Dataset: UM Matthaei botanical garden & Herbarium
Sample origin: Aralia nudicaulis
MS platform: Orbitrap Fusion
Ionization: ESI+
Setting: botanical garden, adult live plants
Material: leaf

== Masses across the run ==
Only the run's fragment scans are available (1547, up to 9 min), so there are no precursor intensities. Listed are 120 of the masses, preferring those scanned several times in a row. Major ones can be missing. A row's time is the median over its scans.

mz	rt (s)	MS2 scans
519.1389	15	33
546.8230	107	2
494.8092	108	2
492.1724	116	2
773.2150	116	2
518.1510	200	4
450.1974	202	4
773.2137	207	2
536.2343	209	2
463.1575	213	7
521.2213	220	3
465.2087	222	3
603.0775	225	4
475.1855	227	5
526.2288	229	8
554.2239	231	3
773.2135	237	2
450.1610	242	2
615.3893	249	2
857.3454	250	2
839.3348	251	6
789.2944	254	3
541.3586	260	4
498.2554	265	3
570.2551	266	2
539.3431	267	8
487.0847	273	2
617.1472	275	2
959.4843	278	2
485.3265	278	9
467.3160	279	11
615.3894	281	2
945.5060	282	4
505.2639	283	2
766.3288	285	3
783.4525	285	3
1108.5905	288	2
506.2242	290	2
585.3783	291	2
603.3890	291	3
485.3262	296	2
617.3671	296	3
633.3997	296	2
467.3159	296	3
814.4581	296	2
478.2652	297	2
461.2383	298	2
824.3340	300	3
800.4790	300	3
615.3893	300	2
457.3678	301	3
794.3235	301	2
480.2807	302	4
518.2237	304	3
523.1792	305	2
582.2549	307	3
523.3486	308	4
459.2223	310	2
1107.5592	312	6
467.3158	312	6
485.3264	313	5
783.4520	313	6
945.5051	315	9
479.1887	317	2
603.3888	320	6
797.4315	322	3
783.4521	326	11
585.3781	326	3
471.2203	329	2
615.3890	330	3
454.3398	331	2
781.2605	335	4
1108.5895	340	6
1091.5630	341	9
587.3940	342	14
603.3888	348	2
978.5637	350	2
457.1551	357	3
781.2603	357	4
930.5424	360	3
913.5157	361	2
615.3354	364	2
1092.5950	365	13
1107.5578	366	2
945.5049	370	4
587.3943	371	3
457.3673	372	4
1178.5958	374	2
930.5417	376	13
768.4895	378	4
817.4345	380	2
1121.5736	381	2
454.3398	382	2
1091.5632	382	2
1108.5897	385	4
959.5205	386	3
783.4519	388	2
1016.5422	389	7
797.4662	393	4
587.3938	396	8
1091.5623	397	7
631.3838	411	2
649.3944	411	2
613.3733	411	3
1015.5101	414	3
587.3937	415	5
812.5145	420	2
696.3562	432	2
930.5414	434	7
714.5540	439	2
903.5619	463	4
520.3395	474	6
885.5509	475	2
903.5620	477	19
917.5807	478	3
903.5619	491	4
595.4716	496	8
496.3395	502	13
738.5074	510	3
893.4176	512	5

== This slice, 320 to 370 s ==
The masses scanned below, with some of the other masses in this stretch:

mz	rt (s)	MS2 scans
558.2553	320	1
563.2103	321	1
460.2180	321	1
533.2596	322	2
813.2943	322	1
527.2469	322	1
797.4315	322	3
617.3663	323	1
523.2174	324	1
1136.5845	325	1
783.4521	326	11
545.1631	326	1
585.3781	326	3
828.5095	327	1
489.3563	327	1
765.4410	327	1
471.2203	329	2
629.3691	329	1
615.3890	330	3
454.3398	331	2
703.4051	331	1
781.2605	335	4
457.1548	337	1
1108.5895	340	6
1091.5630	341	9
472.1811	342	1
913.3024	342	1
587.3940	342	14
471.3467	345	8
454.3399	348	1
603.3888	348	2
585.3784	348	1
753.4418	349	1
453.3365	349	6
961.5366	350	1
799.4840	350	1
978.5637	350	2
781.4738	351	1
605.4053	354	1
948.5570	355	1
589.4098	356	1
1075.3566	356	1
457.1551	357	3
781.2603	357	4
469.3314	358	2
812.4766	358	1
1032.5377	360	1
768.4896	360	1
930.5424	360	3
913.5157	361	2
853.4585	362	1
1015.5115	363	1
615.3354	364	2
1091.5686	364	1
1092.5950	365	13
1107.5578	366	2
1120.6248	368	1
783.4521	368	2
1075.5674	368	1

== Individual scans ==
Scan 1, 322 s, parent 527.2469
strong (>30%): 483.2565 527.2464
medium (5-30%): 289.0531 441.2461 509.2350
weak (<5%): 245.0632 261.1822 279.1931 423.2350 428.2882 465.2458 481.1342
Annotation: C24H40NaO11+; most likely C24H40O11 as [M+Na]+. No structure assigned.
Peaks: 245.0632 C8H14NaO7+ | 261.1822 C15H26NaO2+ | 279.1931 C15H28NaO3+ | 289.0531 C9H14NaO9+ | 441.2461 C21H38NaO8+ | 465.2458 C23H38NaO8+ | 483.2565 C23H40NaO9+ | 509.2350 C24H38NaO10+ | 527.2464 precursor

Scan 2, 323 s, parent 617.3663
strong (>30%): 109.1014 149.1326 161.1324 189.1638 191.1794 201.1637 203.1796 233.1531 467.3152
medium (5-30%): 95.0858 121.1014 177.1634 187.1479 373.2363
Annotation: Tentative composition C35H53O9+.
Chance of each structure for C35H54O10 [M+H-H2O]+: CC1(C(=O)O)CCC2(C(=O)O)CCC3(C)C(=CCC4C5(C)CCC(OC6OCC(O)C(O)C6O)C(C)(CO)C5CCC43C)C2C1 (0.11) | not listed (0.89)
Peaks: 95.0858 C7H11+ | 109.1014 C8H13+ | 161.1324 C12H17+ | 187.1479 C14H19+ | 233.1531 C15H21O2+ | 373.2363 C23H33O4+ | 467.3152 C30H43O4+

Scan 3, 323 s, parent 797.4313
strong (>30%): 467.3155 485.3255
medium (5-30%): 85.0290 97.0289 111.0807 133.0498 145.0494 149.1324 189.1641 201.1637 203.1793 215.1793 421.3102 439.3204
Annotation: C41H65O15+; most likely C41H64O15 as [M+H]+. No structure assigned. Class: Prenol lipids.
Peaks: 85.0290 C4H5O2+ | 97.0289 C5H5O2+ | 111.0807 C7H11O+ | 133.0498 C5H9O4+ | 215.1793 C16H23+ | 421.3102 C29H41O2+ | 439.3204 C29H43O3+ | 467.3155 C30H43O4+ | 485.3255 C30H45O5+

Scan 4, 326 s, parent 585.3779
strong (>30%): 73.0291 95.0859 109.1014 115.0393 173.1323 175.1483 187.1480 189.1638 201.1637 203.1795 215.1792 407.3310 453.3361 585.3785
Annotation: Composition C35H53O7+; not identified further. Class: Prenol lipids.
Peaks: 73.0291 C3H5O2+ | 95.0859 C7H11+ | 109.1014 C8H13+ | 115.0393 C5H7O3+ | 173.1323 C13H17+ | 175.1483 C13H19+ | 187.1480 C14H19+ | 215.1792 C16H23+ | 407.3310 C29H43O+ | 453.3361 C30H45O3+ | 585.3785 precursor

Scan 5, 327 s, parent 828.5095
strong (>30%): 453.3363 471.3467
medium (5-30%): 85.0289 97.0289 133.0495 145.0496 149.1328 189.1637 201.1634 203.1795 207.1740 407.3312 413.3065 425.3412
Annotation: Tentative composition C43H74NO14+.
Peaks: 85.0289 C4H5O2+ | 97.0289 C5H5O2+ | 133.0495 C5H9O4+ | 207.1740 C14H23O+ | 407.3312 C29H43O+ | 413.3065 C27H41O3+ | 425.3412 C29H45O2+ | 453.3363 C30H45O3+ | 471.3467 C30H47O4+

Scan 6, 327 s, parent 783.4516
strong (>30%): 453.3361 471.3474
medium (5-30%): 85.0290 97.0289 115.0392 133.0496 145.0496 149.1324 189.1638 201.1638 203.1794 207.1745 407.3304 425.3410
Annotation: [M+H]+ of C41H66O14; probably 3-Ara-28-Glc-Bayogenin, CC1(C)CCC2(C(=O)OC3OC(CO)C(O)C(O)C3O)CCC3(C)C(=CCC4C5(C)CC(O)C(OC6OCC(O)C(O)C6O)C(C)(CO)C5CCC43C)C2C1 or a near isomer. Class: Prenol lipids.
Peaks: 85.0290 C4H5O2+ | 97.0289 C5H5O2+ | 115.0392 C5H7O3+ | 133.0496 C5H9O4+ | 207.1745 C14H23O+ | 407.3304 C29H43O+ | 425.3410 C29H45O2+ | 453.3361 C30H45O3+ | 471.3474 C30H47O4+

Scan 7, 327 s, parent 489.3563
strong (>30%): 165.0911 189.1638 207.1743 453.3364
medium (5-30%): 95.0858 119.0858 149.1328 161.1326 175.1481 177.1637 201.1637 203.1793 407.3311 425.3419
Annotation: C30H49O5+; most likely C30H48O5 as [M+H]+. No structure assigned. Class: Prenol lipids.
Peaks: 95.0858 C7H11+ | 119.0858 C9H11+ | 161.1326 C12H17+ | 165.0911 C10H13O2+ | 175.1481 C13H19+ | 207.1743 C14H23O+ | 407.3311 C29H43O+ | 425.3419 C29H45O2+ | 453.3364 C30H45O3+

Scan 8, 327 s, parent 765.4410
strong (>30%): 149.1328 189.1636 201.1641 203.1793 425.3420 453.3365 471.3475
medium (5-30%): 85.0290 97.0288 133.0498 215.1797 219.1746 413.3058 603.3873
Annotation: Elutes with scan 6, and the two masses fit one molecule, C41H66O14, as [M+H]+ there and [M+H-H2O]+ here. That would make the ion C41H65O13+.
Chance of each structure for C41H64O13 [M+H]+: CC1(C)CCC2(C(=O)OC3OC(CO)C(O)C(O)C3O)CCC3(C)C(=CCC4C5(C)CCC(OC6OCC(O)C(O)C6O)C(C)(C=O)C5CCC43C)C2C1 (in silico) (0.08) | C=C1C(C)CCC2(C(=O)OC3OC(CO)C(O)C(O)C3O)CCC3(C)C(=CCC4C5(C)CCC(OC6OCC(O)C(O)C6O)C(C)(CO)C5CCC43C)C12 (0.04) | not listed (0.88)
Peaks: 85.0290 C4H5O2+ | 97.0288 C5H5O2+ | 133.0498 C5H9O4+ | 215.1797 C16H23+ | 219.1746 C15H23O+ | 413.3058 C27H41O3+ | 425.3420 C29H45O2+ | 453.3365 C30H45O3+ | 471.3475 C30H47O4+ | 603.3873 C35H55O8+

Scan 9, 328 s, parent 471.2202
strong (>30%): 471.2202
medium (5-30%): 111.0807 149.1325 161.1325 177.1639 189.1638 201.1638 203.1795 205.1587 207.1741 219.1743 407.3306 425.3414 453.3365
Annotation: C21H36NaO10+; most likely C21H36O10 as [M+Na]+. No structure assigned. A better scan would help confirm this.
Chance of each structure for C21H36O10 [M+Na]+: C=CC(C)(CCC=C(C)C)OC1OC(COC2OC(CO)C(O)C2O)C(O)C(O)C1O (0.19) | Linalyl beta-vicianoside, C=CC(C)(CCC=C(C)C)OC1OC(COC2OCC(O)C(O)C2O)C(O)C(O)C1O (0.14) | not listed (0.67)
Peaks: 111.0807 C7H11O+ | 161.1325 C12H17+ | 205.1587 C14H21O+ | 207.1741 C14H23O+ | 219.1743 C15H23O+ | 471.2202 precursor

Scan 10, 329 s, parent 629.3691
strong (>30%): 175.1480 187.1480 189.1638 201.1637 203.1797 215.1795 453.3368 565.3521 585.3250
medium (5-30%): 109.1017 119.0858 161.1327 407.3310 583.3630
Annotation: Composition C36H53O9+; not identified further.
Peaks: 109.1017 C8H13+ | 119.0858 C9H11+ | 161.1327 C12H17+ | 175.1480 C13H19+ | 187.1480 C14H19+ | 215.1795 C16H23+ | 407.3310 C29H43O+ | 453.3368 C30H45O3+ | 565.3521 C35H49O6+ | 583.3630 C35H51O7+

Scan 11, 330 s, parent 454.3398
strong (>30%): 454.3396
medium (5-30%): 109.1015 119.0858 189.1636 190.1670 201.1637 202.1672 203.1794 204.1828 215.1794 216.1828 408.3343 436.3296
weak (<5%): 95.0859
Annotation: Composition C30H45O3+; not identified further. What was isolated is the M+1 isotope of that ion.

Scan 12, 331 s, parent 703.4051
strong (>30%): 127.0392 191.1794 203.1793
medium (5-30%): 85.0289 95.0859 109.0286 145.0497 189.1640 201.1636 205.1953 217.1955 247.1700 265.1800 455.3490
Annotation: Tentative composition C39H59O11+.
Peaks: 85.0289 C4H5O2+ | 95.0859 C7H11+ | 109.0286 C6H5O2+ | 205.1953 C15H25+ | 217.1955 C16H25+ | 247.1700 C16H23O2+ | 265.1800 C16H25O3+

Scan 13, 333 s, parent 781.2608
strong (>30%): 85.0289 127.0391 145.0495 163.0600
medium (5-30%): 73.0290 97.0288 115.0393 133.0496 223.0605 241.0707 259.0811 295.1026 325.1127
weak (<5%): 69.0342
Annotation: Tentative composition C29H49O24+. Class: Organooxygen compounds.
Peaks: 69.0342 C4H5O+ | 73.0290 C3H5O2+ | 85.0289 C4H5O2+ | 97.0288 C5H5O2+ | 115.0393 C5H7O3+ | 133.0496 C5H9O4+ | 163.0600 C6H11O5+ | 223.0605 C11H11O5+ | 241.0707 C11H13O6+ | 259.0811 C11H15O7+ | 295.1026 C11H19O9+ | 325.1127 C12H21O10+

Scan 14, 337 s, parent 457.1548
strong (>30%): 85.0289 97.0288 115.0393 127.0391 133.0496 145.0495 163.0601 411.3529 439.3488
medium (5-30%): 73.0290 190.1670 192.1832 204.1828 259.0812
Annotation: C17H29O14+; most likely C17H28O14 as [M+H]+. No structure assigned.
Peaks: 73.0290 C3H5O2+ | 85.0289 C4H5O2+ | 97.0288 C5H5O2+ | 115.0393 C5H7O3+ | 133.0496 C5H9O4+ | 163.0601 C6H11O5+ | 259.0812 C11H15O7+

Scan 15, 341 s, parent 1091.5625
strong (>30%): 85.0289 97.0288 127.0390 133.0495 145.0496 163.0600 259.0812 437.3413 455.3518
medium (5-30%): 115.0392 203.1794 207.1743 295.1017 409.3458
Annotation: [M+H]+ of C53H86O23; a weak lead is CC1(C)CCC2(C(=O)OC3OC(COC4OC(CO)C(O)C(O)C4O)C(O)C(O)C3O)CCC3(C)C(=CCC4C5(C)CCC(OC6OC(CO)C(O)C(OC7OCC(O)C(O)C7O)C6O)C(C)(CO)C5CCC43C)C2C1 or something close to it. Class: Prenol lipids.
Peaks: 85.0289 C4H5O2+ | 97.0288 C5H5O2+ | 115.0392 C5H7O3+ | 133.0495 C5H9O4+ | 163.0600 C6H11O5+ | 207.1743 C14H23O+ | 259.0812 C11H15O7+ | 295.1017 C11H19O9+ | 409.3458 C29H45O+ | 437.3413 C30H45O2+ | 455.3518 C30H47O3+

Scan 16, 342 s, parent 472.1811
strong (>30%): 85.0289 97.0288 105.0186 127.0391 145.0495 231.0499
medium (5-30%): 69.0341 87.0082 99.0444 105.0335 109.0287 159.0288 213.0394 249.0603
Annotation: C21H30NO11+; most likely C21H26O11 as [M+NH4]+. No structure assigned.
Peaks: 69.0341 C4H5O+ | 85.0289 C4H5O2+ | 87.0082 C3H3O3+ | 97.0288 C5H5O2+ | 99.0444 C5H7O2+ | 105.0186 C3H5O4+ | 105.0335 C7H5O+ | 109.0287 C6H5O2+ | 159.0288 C6H7O5+ | 213.0394 C9H9O6+ | 231.0499 C9H11O7+ | 249.0603 C9H13O8+

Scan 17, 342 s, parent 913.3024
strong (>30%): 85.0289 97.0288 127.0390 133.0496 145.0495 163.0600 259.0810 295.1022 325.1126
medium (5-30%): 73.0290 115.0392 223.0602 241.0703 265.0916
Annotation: Comes out with scan 14, and together they fit one molecule, C17H28O14, as [M+H]+ there and [2M+H]+ here. So this ion is probably C34H57O28+.
Peaks: 73.0290 C3H5O2+ | 85.0289 C4H5O2+ | 97.0288 C5H5O2+ | 115.0392 C5H7O3+ | 133.0496 C5H9O4+ | 163.0600 C6H11O5+ | 223.0602 C11H11O5+ | 241.0703 C11H13O6+ | 259.0810 C11H15O7+ | 265.0916 C10H17O8+ | 295.1022 C11H19O9+ | 325.1126 C12H21O10+

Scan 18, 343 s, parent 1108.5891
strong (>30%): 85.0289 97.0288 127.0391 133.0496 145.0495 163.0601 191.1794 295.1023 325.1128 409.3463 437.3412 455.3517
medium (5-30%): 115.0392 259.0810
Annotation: Appears at about the same time as scan 15, and together they fit one molecule, C53H86O23, as [M+H]+ there and [M+NH4]+ here. [M+NH4]+ of C53H86O23; a weak lead is CC1(C)CCC2(C(=O)OC3OC(COC4OC(CO)C(O)C(O)C4O)C(O)C(O)C3O)CCC3(C)C(=CCC4C5(C)CCC(OC6OC(CO)C(O)C(OC7OCC(O)C(O)C7O)C6O)C(C)(CO)C5CCC43C)C2C1 or something close to it. Class: Prenol lipids.
Peaks: 85.0289 C4H5O2+ | 97.0288 C5H5O2+ | 115.0392 C5H7O3+ | 133.0496 C5H9O4+ | 163.0601 C6H11O5+ | 259.0810 C11H15O7+ | 295.1023 C11H19O9+ | 325.1128 C12H21O10+ | 409.3463 C29H45O+ | 437.3412 C30H45O2+ | 455.3517 C30H47O3+

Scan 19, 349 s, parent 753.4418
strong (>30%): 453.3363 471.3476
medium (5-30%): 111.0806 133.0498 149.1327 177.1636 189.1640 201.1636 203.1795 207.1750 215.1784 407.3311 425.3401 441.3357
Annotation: C40H65O13+; most likely C40H64O13 as [M+H]+. No structure assigned. Class: Prenol lipids.
Peaks: 111.0806 C7H11O+ | 133.0498 C5H9O4+ | 207.1750 C14H23O+ | 407.3311 C29H43O+ | 425.3401 C29H45O2+ | 441.3357 C29H45O3+ | 453.3363 C30H45O3+ | 471.3476 C30H47O4+

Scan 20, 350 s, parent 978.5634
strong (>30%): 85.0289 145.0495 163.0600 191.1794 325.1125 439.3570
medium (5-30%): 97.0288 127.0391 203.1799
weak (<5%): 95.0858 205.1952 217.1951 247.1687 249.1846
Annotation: C48H84NO19+; most likely C48H80O19 as [M+NH4]+. No structure assigned. Class: Prenol lipids.
Peaks: 85.0289 C4H5O2+ | 95.0858 C7H11+ | 97.0288 C5H5O2+ | 163.0600 C6H11O5+ | 247.1687 C16H23O2+ | 249.1846 C16H25O2+ | 325.1125 C12H21O10+ | 439.3570 C30H47O2+

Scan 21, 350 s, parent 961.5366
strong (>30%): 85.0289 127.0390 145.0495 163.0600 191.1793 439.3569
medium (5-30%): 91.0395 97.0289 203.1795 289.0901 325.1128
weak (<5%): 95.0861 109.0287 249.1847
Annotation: Comes out with scan 20, and the two masses fit one molecule, C48H80O19, as [M+NH4]+ there and [M+H]+ here. That would make the ion C48H81O19+.
Peaks: 85.0289 C4H5O2+ | 95.0861 C7H11+ | 97.0289 C5H5O2+ | 109.0287 C6H5O2+ | 163.0600 C6H11O5+ | 325.1128 C12H21O10+ | 439.3569 C30H47O2+

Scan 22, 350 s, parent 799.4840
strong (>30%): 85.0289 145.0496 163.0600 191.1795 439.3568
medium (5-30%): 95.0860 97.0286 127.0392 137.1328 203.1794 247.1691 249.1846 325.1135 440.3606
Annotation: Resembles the [M+H]+ spectrum of Olean-12-en-28-oic acid, 3-[(3-O-beta-D-glucopyranosyl-beta-D-glucopyranuronosyl)oxy]-, (3beta)- (CC1(C)CCC2(C(=O)O)CCC3(C)C(=CCC4C5(C)CCC(OC6OC(C(=O)O)C(O)C(OC7OC(CO)C(O)C(O)C7O)C6O)C(C)(C)C5CCC43C)C2C1, m/z 795.4525); the precursor differs by +H4. So [M+H]+ of C42H70O14. The scaffold is a hypothesis.
Peaks: 85.0289 C4H5O2+ | 95.0860 C7H11+ | 97.0286 C5H5O2+ | 137.1328 C10H17+ | 163.0600 C6H11O5+ | 247.1691 C16H23O2+ | 249.1846 C16H25O2+ | 325.1135 C12H21O10+ | 439.3568 C30H47O2+

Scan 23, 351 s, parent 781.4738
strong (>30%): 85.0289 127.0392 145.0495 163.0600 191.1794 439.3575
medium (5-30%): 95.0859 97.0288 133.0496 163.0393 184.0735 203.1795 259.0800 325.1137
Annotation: C42H69O13+; most likely C42H68O13 as [M+H]+. No structure assigned. Class: Prenol lipids.
Chance of each structure for C42H68O13 [M+H]+: Acutoside a, CC1(C)CCC2(C(=O)O)CCC3(C)C(=CCC4C5(C)CCC(OC6OC(CO)C(O)C(O)C6OC6OC(CO)C(O)C(O)C6O)C(C)(C)C5CCC43C)C2C1 (0.24) | CC1(C)CCC2(C(=O)O)CCC3(C)C(=CCC4C5(C)CCC(OC6OC(CO)C(OC7OC(CO)C(O)C(O)C7O)C(O)C6O)C(C)(C)C5CCC43C)C2C1 (0.16) | CC1(C)CCC2(C(=O)O)CCC3(C)C(=CCC4C5(C)CCC(OC6OC(CO)C(O)C(OC7OC(CO)C(O)C(O)C7O)C6O)C(C)(C)C5CCC43C)C2C1 (0.16) | CC1C2C3CCC4C5(C)CCC(OC6OC(CO)C(O)C(O)C6OC6OC(CO)C(O)C(O)C6O)C(C)(C)C5CCC4(C)C3(C)CCC23CCC1(C)OC3=O (0.05) | CC1(C)CCC2(C(=O)O)CCC3(C)C(=CCC4C5(C)CCC(OC6C(O)C(CO)OC(OC7OC(CO)C(O)C(O)C7O)C6O)C(C)(C)C5CCC43C)C2C1 (0.05) | not listed (0.34)
Peaks: 85.0289 C4H5O2+ | 95.0859 C7H11+ | 97.0288 C5H5O2+ | 133.0496 C5H9O4+ | 163.0393 C9H7O3+ | 163.0600 C6H11O5+ | 325.1137 C12H21O10+ | 439.3575 C30H47O2+

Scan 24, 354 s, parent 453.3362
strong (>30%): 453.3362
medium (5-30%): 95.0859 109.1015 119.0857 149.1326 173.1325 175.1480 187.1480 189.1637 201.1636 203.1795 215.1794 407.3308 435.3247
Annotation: Composition C30H45O3+; not identified further. Class: Prenol lipids.
Peaks: 95.0859 C7H11+ | 109.1015 C8H13+ | 119.0857 C9H11+ | 173.1325 C13H17+ | 175.1480 C13H19+ | 187.1480 C14H19+ | 215.1794 C16H23+ | 407.3308 C29H43O+ | 435.3247 C30H43O2+ | 453.3362 precursor

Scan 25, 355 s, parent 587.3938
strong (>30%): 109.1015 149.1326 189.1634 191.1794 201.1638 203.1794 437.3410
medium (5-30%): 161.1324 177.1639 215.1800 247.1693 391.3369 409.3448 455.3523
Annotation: Composition C35H55O7+; not identified further. Class: Prenol lipids.
Peaks: 109.1015 C8H13+ | 161.1324 C12H17+ | 215.1800 C16H23+ | 247.1693 C16H23O2+ | 391.3369 C29H43+ | 437.3410 C30H45O2+ | 455.3523 C30H47O3+

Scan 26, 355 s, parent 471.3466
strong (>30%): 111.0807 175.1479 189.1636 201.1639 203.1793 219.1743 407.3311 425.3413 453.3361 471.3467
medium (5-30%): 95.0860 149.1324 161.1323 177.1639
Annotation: Composition C30H47O4+; not identified further.
Peaks: 95.0860 C7H11+ | 111.0807 C7H11O+ | 161.1323 C12H17+ | 175.1479 C13H19+ | 219.1743 C15H23O+ | 407.3311 C29H43O+ | 425.3413 C29H45O2+ | 453.3361 C30H45O3+ | 471.3467 precursor

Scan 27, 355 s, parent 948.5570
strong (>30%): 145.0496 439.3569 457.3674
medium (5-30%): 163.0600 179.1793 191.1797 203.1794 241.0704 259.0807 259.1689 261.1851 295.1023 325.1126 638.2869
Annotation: Tentative composition C47H82NO18+. A better scan would help confirm this.
Peaks: 163.0600 C6H11O5+ | 179.1793 C13H23+ | 241.0704 C11H13O6+ | 259.0807 C11H15O7+ | 259.1689 C17H23O2+ | 261.1851 C17H25O2+ | 295.1023 C11H19O9+ | 325.1126 C12H21O10+ | 439.3569 C30H47O2+ | 457.3674 C30H49O3+ | 638.2869 C24H48NO18+

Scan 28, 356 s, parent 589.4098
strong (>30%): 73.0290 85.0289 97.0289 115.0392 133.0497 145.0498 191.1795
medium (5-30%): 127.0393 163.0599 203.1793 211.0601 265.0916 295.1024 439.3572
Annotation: Tentative composition C35H57O7+.
Chance of each structure for C35H56O7 [M+H]+: C=C(C)C1CCC2(C(=O)O)CCC3(C)C(CCC4C5(C)CCC(OC6OC(CO)C(O)C6O)C(C)(C)C5CCC43C)C12 (0.15) | CC1(C)CCC2(C(=O)O)CCC3(C)C(=CCC4C5(C)CCC(OC6OCC(O)C(O)C6O)C(C)(C)C5CCC43C)C2C1 (0.10) | CC1(C)CCC2(C(=O)O)CCC3(C)C(C=CC4C5(C)CCC(OC6OC(CO)C(O)C6O)C(C)(C)C5CCC43C)C2C1 (0.07) | Sanguisorbin B, CC1CCC2(C(=O)O)CCC3(C)C(=CCC4C5(C)CCC(OC6OCC(O)C(O)C6O)C(C)(C)C5CCC43C)C2C1C (0.06) | not listed (0.62)
Peaks: 73.0290 C3H5O2+ | 85.0289 C4H5O2+ | 97.0289 C5H5O2+ | 115.0392 C5H7O3+ | 133.0497 C5H9O4+ | 163.0599 C6H11O5+ | 211.0601 C10H11O5+ | 439.3572 C30H47O2+

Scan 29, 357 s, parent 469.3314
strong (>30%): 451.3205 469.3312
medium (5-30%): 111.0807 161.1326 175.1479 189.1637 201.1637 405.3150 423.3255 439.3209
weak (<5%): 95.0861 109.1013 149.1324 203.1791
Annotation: Composition C30H45O4+; not identified further. Class: Prenol lipids.
Peaks: 95.0861 C7H11+ | 109.1013 C8H13+ | 111.0807 C7H11O+ | 161.1326 C12H17+ | 175.1479 C13H19+ | 405.3150 C29H41O+ | 423.3255 C29H43O2+ | 439.3209 C29H43O3+ | 451.3205 C30H43O3+ | 469.3312 precursor

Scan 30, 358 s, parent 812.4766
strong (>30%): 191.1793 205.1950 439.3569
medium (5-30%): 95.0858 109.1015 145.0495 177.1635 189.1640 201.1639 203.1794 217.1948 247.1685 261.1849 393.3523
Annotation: C42H70NO14+; most likely C42H66O14 as [M+NH4]+. No structure assigned. Class: Prenol lipids.
Chance of each structure for C42H66O14 [M+NH4]+: Calendulaglycoside E, CC1(C)CCC2(C(=O)O)CCC3(C)C(=CCC4C5(C)CCC(OC6OC(C(=O)O)C(OC7OC(CO)C(O)C(O)C7O)C(O)C6O)C(C)(C)C5CCC43C)C2C1 (0.07) | CC1(C)CCC2(C(=O)O)CCC3(C)C(=CCC4C5(C)CCC(OC6OC(CO)C(O)C(O)C6OC6OC(C(=O)O)C(O)C(O)C6O)C(C)(C)C5CCC43C)C2C1 (0.04) | not listed (0.89)
Peaks: 95.0858 C7H11+ | 109.1015 C8H13+ | 205.1950 C15H25+ | 217.1948 C16H25+ | 247.1685 C16H23O2+ | 261.1849 C17H25O2+ | 393.3523 C29H45+ | 439.3569 C30H47O2+

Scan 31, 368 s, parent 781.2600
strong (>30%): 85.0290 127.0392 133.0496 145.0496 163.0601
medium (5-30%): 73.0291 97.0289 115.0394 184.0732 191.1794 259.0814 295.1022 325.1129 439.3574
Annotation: Tentative composition C29H49O24+. Class: Organooxygen compounds.
Peaks: 73.0291 C3H5O2+ | 85.0290 C4H5O2+ | 97.0289 C5H5O2+ | 115.0394 C5H7O3+ | 133.0496 C5H9O4+ | 163.0601 C6H11O5+ | 259.0814 C11H15O7+ | 295.1022 C11H19O9+ | 325.1129 C12H21O10+

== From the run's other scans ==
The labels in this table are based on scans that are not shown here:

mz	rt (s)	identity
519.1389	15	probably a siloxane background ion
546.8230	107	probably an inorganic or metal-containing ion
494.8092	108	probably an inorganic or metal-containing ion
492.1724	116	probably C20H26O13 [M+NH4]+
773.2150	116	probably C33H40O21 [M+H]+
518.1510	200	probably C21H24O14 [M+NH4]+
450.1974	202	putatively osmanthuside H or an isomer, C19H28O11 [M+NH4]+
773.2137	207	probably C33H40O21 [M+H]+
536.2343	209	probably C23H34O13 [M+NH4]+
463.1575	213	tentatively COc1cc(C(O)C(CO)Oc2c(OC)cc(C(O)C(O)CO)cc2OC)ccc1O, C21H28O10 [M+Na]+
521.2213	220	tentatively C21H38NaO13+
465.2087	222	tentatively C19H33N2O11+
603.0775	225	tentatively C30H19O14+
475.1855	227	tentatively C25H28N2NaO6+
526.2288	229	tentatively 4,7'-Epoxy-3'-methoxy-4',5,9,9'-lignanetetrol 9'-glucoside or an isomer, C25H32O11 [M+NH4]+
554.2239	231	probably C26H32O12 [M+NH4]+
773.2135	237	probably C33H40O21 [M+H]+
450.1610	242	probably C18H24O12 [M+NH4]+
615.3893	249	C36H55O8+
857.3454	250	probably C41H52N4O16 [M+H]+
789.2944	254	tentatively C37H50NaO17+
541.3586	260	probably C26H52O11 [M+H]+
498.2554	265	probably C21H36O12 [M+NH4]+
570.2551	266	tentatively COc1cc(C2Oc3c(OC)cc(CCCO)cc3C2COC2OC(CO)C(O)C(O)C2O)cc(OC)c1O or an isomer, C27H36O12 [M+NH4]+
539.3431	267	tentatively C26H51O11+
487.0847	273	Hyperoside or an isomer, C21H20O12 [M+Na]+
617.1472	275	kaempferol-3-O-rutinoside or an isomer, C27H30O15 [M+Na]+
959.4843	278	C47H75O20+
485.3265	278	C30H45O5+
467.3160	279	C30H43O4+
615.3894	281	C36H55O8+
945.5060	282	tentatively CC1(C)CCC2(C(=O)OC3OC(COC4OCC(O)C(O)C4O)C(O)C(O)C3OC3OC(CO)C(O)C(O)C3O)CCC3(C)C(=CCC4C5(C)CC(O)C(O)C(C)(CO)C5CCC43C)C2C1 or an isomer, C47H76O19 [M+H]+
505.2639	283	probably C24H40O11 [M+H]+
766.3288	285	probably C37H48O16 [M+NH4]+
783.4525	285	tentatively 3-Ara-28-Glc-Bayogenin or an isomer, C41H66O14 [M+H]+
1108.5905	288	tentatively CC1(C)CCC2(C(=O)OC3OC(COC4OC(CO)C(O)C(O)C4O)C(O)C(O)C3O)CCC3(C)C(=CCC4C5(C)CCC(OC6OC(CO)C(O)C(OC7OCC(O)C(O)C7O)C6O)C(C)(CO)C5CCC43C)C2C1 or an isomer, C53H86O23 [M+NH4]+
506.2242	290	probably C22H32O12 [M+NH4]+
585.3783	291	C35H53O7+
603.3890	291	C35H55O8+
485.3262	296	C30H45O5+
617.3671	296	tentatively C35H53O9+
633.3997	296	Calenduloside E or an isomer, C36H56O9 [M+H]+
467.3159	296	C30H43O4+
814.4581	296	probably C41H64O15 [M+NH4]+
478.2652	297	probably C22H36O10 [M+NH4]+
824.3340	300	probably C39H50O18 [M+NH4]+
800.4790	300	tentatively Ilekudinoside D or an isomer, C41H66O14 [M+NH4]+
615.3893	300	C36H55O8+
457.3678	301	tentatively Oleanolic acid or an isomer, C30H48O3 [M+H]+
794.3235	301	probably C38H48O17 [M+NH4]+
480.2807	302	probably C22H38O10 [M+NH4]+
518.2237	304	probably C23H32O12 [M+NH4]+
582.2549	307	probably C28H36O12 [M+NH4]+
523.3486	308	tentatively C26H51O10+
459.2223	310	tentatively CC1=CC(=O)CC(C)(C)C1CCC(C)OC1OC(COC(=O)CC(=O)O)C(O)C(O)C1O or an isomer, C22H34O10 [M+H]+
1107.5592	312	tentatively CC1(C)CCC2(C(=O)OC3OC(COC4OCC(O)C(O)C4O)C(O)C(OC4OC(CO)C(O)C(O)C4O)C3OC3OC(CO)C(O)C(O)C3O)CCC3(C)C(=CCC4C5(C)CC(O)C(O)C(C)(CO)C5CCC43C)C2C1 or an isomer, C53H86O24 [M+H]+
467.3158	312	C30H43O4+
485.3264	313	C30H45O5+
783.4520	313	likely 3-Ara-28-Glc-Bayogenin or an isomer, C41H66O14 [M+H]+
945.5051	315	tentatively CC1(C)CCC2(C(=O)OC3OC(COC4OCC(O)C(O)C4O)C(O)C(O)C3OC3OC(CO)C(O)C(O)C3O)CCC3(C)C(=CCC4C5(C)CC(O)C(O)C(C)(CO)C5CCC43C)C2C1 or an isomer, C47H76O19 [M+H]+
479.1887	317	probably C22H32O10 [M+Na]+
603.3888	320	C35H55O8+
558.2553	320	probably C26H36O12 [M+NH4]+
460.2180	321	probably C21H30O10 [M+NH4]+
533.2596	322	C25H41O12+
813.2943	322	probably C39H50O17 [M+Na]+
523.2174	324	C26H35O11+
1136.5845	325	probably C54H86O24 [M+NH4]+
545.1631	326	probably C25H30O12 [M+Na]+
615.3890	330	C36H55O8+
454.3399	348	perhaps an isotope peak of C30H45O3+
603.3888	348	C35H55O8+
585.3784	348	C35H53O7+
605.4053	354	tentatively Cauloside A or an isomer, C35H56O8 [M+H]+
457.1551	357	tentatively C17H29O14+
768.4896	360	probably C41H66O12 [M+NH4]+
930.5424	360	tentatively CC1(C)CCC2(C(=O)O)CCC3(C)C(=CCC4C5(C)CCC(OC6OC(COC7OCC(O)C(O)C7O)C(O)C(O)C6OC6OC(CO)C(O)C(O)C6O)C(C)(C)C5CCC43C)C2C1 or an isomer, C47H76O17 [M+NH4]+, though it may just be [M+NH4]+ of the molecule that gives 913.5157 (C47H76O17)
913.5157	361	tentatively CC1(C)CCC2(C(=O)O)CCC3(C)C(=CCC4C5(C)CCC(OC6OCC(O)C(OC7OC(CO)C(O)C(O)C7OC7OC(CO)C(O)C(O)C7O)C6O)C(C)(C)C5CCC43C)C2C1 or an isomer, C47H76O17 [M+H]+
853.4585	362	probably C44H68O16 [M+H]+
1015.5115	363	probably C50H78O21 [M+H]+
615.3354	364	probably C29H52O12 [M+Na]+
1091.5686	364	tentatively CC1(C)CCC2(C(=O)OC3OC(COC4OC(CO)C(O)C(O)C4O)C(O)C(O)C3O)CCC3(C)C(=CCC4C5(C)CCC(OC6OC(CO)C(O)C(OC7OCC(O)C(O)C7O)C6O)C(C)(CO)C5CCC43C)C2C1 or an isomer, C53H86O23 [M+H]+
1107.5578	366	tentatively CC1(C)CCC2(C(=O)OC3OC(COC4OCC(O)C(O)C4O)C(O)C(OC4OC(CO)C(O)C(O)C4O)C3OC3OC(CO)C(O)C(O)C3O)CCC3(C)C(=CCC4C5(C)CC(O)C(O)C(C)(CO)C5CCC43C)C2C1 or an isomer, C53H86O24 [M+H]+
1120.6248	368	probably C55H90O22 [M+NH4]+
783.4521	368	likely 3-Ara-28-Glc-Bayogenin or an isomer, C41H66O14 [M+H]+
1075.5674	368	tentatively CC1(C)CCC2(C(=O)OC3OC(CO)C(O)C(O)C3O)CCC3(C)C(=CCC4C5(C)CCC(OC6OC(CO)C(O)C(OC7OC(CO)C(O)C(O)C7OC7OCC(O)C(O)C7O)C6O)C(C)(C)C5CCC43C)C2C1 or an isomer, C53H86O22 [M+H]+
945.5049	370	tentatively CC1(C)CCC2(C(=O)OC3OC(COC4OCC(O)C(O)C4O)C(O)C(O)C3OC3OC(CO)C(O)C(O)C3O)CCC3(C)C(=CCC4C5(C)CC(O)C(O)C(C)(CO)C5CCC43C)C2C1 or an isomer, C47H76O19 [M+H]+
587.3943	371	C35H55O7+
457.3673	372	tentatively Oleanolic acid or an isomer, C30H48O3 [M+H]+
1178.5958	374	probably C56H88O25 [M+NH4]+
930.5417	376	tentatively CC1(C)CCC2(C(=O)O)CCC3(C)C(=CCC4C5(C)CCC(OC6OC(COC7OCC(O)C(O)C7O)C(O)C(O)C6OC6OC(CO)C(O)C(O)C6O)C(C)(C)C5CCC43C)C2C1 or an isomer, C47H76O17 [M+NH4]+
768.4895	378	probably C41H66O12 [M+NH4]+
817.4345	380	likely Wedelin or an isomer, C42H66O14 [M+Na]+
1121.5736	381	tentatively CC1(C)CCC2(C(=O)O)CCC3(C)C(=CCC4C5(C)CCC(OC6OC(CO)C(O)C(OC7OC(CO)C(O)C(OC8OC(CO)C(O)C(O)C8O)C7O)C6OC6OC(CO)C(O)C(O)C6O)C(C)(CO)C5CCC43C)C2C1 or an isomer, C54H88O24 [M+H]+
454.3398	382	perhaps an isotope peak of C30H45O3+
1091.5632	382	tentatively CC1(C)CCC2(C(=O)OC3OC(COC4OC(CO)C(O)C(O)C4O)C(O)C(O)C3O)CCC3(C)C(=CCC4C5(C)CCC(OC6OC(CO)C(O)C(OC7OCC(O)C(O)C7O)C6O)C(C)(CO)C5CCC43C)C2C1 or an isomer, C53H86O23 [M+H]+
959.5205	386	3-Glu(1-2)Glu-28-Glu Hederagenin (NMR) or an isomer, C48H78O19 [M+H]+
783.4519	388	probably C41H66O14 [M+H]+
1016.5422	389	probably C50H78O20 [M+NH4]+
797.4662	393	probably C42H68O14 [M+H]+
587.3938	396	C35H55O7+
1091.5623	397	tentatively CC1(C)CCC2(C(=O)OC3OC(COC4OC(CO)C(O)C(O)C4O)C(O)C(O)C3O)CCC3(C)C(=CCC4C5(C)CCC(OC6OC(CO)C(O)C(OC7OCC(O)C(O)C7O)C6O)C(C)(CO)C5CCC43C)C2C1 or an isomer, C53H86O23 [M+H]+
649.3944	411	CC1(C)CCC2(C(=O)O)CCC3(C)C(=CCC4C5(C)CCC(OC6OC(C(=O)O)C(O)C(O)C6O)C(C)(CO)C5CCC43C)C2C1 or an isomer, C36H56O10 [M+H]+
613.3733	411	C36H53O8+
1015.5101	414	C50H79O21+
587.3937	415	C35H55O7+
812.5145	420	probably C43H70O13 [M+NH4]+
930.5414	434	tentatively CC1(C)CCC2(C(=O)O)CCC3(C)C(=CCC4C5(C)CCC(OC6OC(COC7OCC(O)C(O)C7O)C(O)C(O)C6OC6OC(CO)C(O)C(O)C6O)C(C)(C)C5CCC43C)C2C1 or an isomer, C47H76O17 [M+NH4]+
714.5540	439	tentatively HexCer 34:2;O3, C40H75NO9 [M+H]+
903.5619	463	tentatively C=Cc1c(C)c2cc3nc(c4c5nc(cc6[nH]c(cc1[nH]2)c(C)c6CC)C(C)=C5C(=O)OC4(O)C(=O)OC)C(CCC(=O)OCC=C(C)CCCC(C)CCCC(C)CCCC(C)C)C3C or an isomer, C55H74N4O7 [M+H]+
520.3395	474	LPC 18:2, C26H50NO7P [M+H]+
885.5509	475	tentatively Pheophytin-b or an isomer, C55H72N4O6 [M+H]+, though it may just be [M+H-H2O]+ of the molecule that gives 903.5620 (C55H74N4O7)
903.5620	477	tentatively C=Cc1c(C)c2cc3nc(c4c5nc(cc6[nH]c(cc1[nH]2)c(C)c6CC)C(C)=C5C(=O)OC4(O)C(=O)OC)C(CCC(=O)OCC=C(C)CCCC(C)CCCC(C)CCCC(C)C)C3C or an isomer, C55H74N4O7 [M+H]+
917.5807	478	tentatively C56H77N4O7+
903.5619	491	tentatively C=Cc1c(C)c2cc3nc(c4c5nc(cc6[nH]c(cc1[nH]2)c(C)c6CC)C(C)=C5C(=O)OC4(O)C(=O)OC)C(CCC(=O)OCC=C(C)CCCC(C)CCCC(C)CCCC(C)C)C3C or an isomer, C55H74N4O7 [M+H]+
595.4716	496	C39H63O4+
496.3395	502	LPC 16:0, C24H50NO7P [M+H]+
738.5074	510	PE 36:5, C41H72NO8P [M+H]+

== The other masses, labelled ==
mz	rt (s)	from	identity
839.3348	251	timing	probably [M+H-H2O]+ of the molecule that gives 857.3454 (C41H52N4O16)
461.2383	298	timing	probably [M+H]+ of the molecule that gives 478.2652 (C22H36O10)
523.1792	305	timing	probably [M+Na]+ of the molecule that gives 518.2237 (C23H32O12)
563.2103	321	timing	probably [M+Na]+ of the molecule that gives 558.2553 (C26H36O12)
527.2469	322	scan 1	probably C24H40O11 [M+Na]+
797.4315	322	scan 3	probably C41H64O15 [M+H]+
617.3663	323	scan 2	tentatively C35H53O9+
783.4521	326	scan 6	likely 3-Ara-28-Glc-Bayogenin or an isomer, C41H66O14 [M+H]+
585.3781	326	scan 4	C35H53O7+
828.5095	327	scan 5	tentatively C43H74NO14+
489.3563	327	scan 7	probably C30H48O5 [M+H]+
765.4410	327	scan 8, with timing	probably [M+H-H2O]+ of the molecule that gives 783.4521 (likely 3-Ara-28-Glc-Bayogenin or an isomer)
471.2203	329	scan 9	probably C21H36O10 [M+Na]+
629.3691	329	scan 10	C36H53O9+
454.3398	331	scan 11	perhaps an isotope peak of C30H45O3+
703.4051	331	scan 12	tentatively C39H59O11+
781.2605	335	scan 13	tentatively C29H49O24+
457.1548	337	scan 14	probably C17H28O14 [M+H]+
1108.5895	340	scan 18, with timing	probably [M+NH4]+ of the molecule that gives 1091.5630 (C53H86O23)
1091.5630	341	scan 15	tentatively CC1(C)CCC2(C(=O)OC3OC(COC4OC(CO)C(O)C(O)C4O)C(O)C(O)C3O)CCC3(C)C(=CCC4C5(C)CCC(OC6OC(CO)C(O)C(OC7OCC(O)C(O)C7O)C6O)C(C)(CO)C5CCC43C)C2C1 or an isomer, C53H86O23 [M+H]+
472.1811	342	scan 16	probably C21H26O11 [M+NH4]+
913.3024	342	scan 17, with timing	probably [2M+H]+ of the molecule that gives 457.1548 (C17H28O14)
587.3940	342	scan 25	C35H55O7+
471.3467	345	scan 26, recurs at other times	C30H47O4+ (perhaps background, or a peak's tail)
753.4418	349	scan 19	probably C40H64O13 [M+H]+
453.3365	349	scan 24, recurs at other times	C30H45O3+ (perhaps background, or a peak's tail)
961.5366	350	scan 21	probably C48H80O19 [M+H]+
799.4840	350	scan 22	probably C42H70O14 [M+H]+
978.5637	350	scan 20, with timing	probably [M+NH4]+ of the molecule that gives 961.5366 (C48H80O19)
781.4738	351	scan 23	probably C42H68O13 [M+H]+
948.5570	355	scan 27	tentatively C47H82NO18+
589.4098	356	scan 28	tentatively C35H57O7+
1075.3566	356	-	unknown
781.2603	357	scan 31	tentatively C29H49O24+
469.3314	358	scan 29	C30H45O4+
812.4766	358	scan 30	probably C42H66O14 [M+NH4]+
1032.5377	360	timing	probably [M+NH4]+ of the molecule that gives 1015.5115 (C50H78O21)
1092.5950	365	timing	probably [M+NH4]+ of the molecule that gives 1075.5674 (C53H86O22)
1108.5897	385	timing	probably [M+NH4]+ of the molecule that gives 1091.5632 (C53H86O23)
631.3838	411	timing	probably [M+H-H2O]+ of the molecule that gives 649.3944 (C36H56O10)
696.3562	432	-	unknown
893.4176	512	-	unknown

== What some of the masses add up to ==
- At 250 s, 2 masses probably come from one molecule, C41H52N4O16: 857.3454 [M+H]+ and 839.3348 [M+H-H2O]+.
- At 297 s, 2 masses probably come from one molecule, C22H36O10: 478.2652 [M+NH4]+ and 461.2383 [M+H]+.
- At 304 s, 2 masses probably come from one molecule, C23H32O12: 518.2237 [M+NH4]+ and 523.1792 [M+Na]+.
- At 320 s, 2 masses probably come from one molecule, C26H36O12: 558.2553 [M+NH4]+ and 563.2103 [M+Na]+.
- At 326 s, 2 masses probably come from one molecule, likely 3-Ara-28-Glc-Bayogenin or an isomer (C41H66O14): 783.4521 [M+H]+ and 765.4410 [M+H-H2O]+.
- At 337 s, 2 masses probably come from one molecule, C17H28O14: 457.1548 [M+H]+ and 913.3024 [2M+H]+.
- At 341 s, 2 masses probably come from one molecule, tentatively CC1(C)CCC2(C(=O)OC3OC(COC4OC(CO)C(O)C(O)C4O)C(O)C(O)C3O)CCC3(C)C(=CCC4C5(C)CCC(OC6OC(CO)C(O)C(OC7OCC(O)C(O)C7O)C6O)C(C)(CO)C5CCC43C)C2C1 or an isomer (C53H86O23): 1091.5630 [M+H]+ and 1108.5895 [M+NH4]+.
- At 350 s, 2 masses probably come from one molecule, C48H80O19: 961.5366 [M+H]+ and 978.5637 [M+NH4]+.
- At 363 s, 2 masses probably come from one molecule, C50H78O21: 1015.5115 [M+H]+ and 1032.5377 [M+NH4]+.
- At 368 s, 2 masses probably come from one molecule, tentatively CC1(C)CCC2(C(=O)OC3OC(CO)C(O)C(O)C3O)CCC3(C)C(=CCC4C5(C)CCC(OC6OC(CO)C(O)C(OC7OC(CO)C(O)C(O)C7OC7OCC(O)C(O)C7O)C6O)C(C)(C)C5CCC43C)C2C1 or an isomer (C53H86O22): 1075.5674 [M+H]+ and 1092.5950 [M+NH4]+.
- At 382 s, 2 masses probably come from one molecule, tentatively CC1(C)CCC2(C(=O)OC3OC(COC4OC(CO)C(O)C(O)C4O)C(O)C(O)C3O)CCC3(C)C(=CCC4C5(C)CCC(OC6OC(CO)C(O)C(OC7OCC(O)C(O)C7O)C6O)C(C)(CO)C5CCC43C)C2C1 or an isomer (C53H86O23): 1091.5632 [M+H]+ and 1108.5897 [M+NH4]+.
- At 411 s, 2 masses probably come from one molecule, CC1(C)CCC2(C(=O)O)CCC3(C)C(=CCC4C5(C)CCC(OC6OC(C(=O)O)C(O)C(O)C6O)C(C)(CO)C5CCC43C)C2C1 or an isomer (C36H56O10): 649.3944 [M+H]+ and 631.3838 [M+H-H2O]+.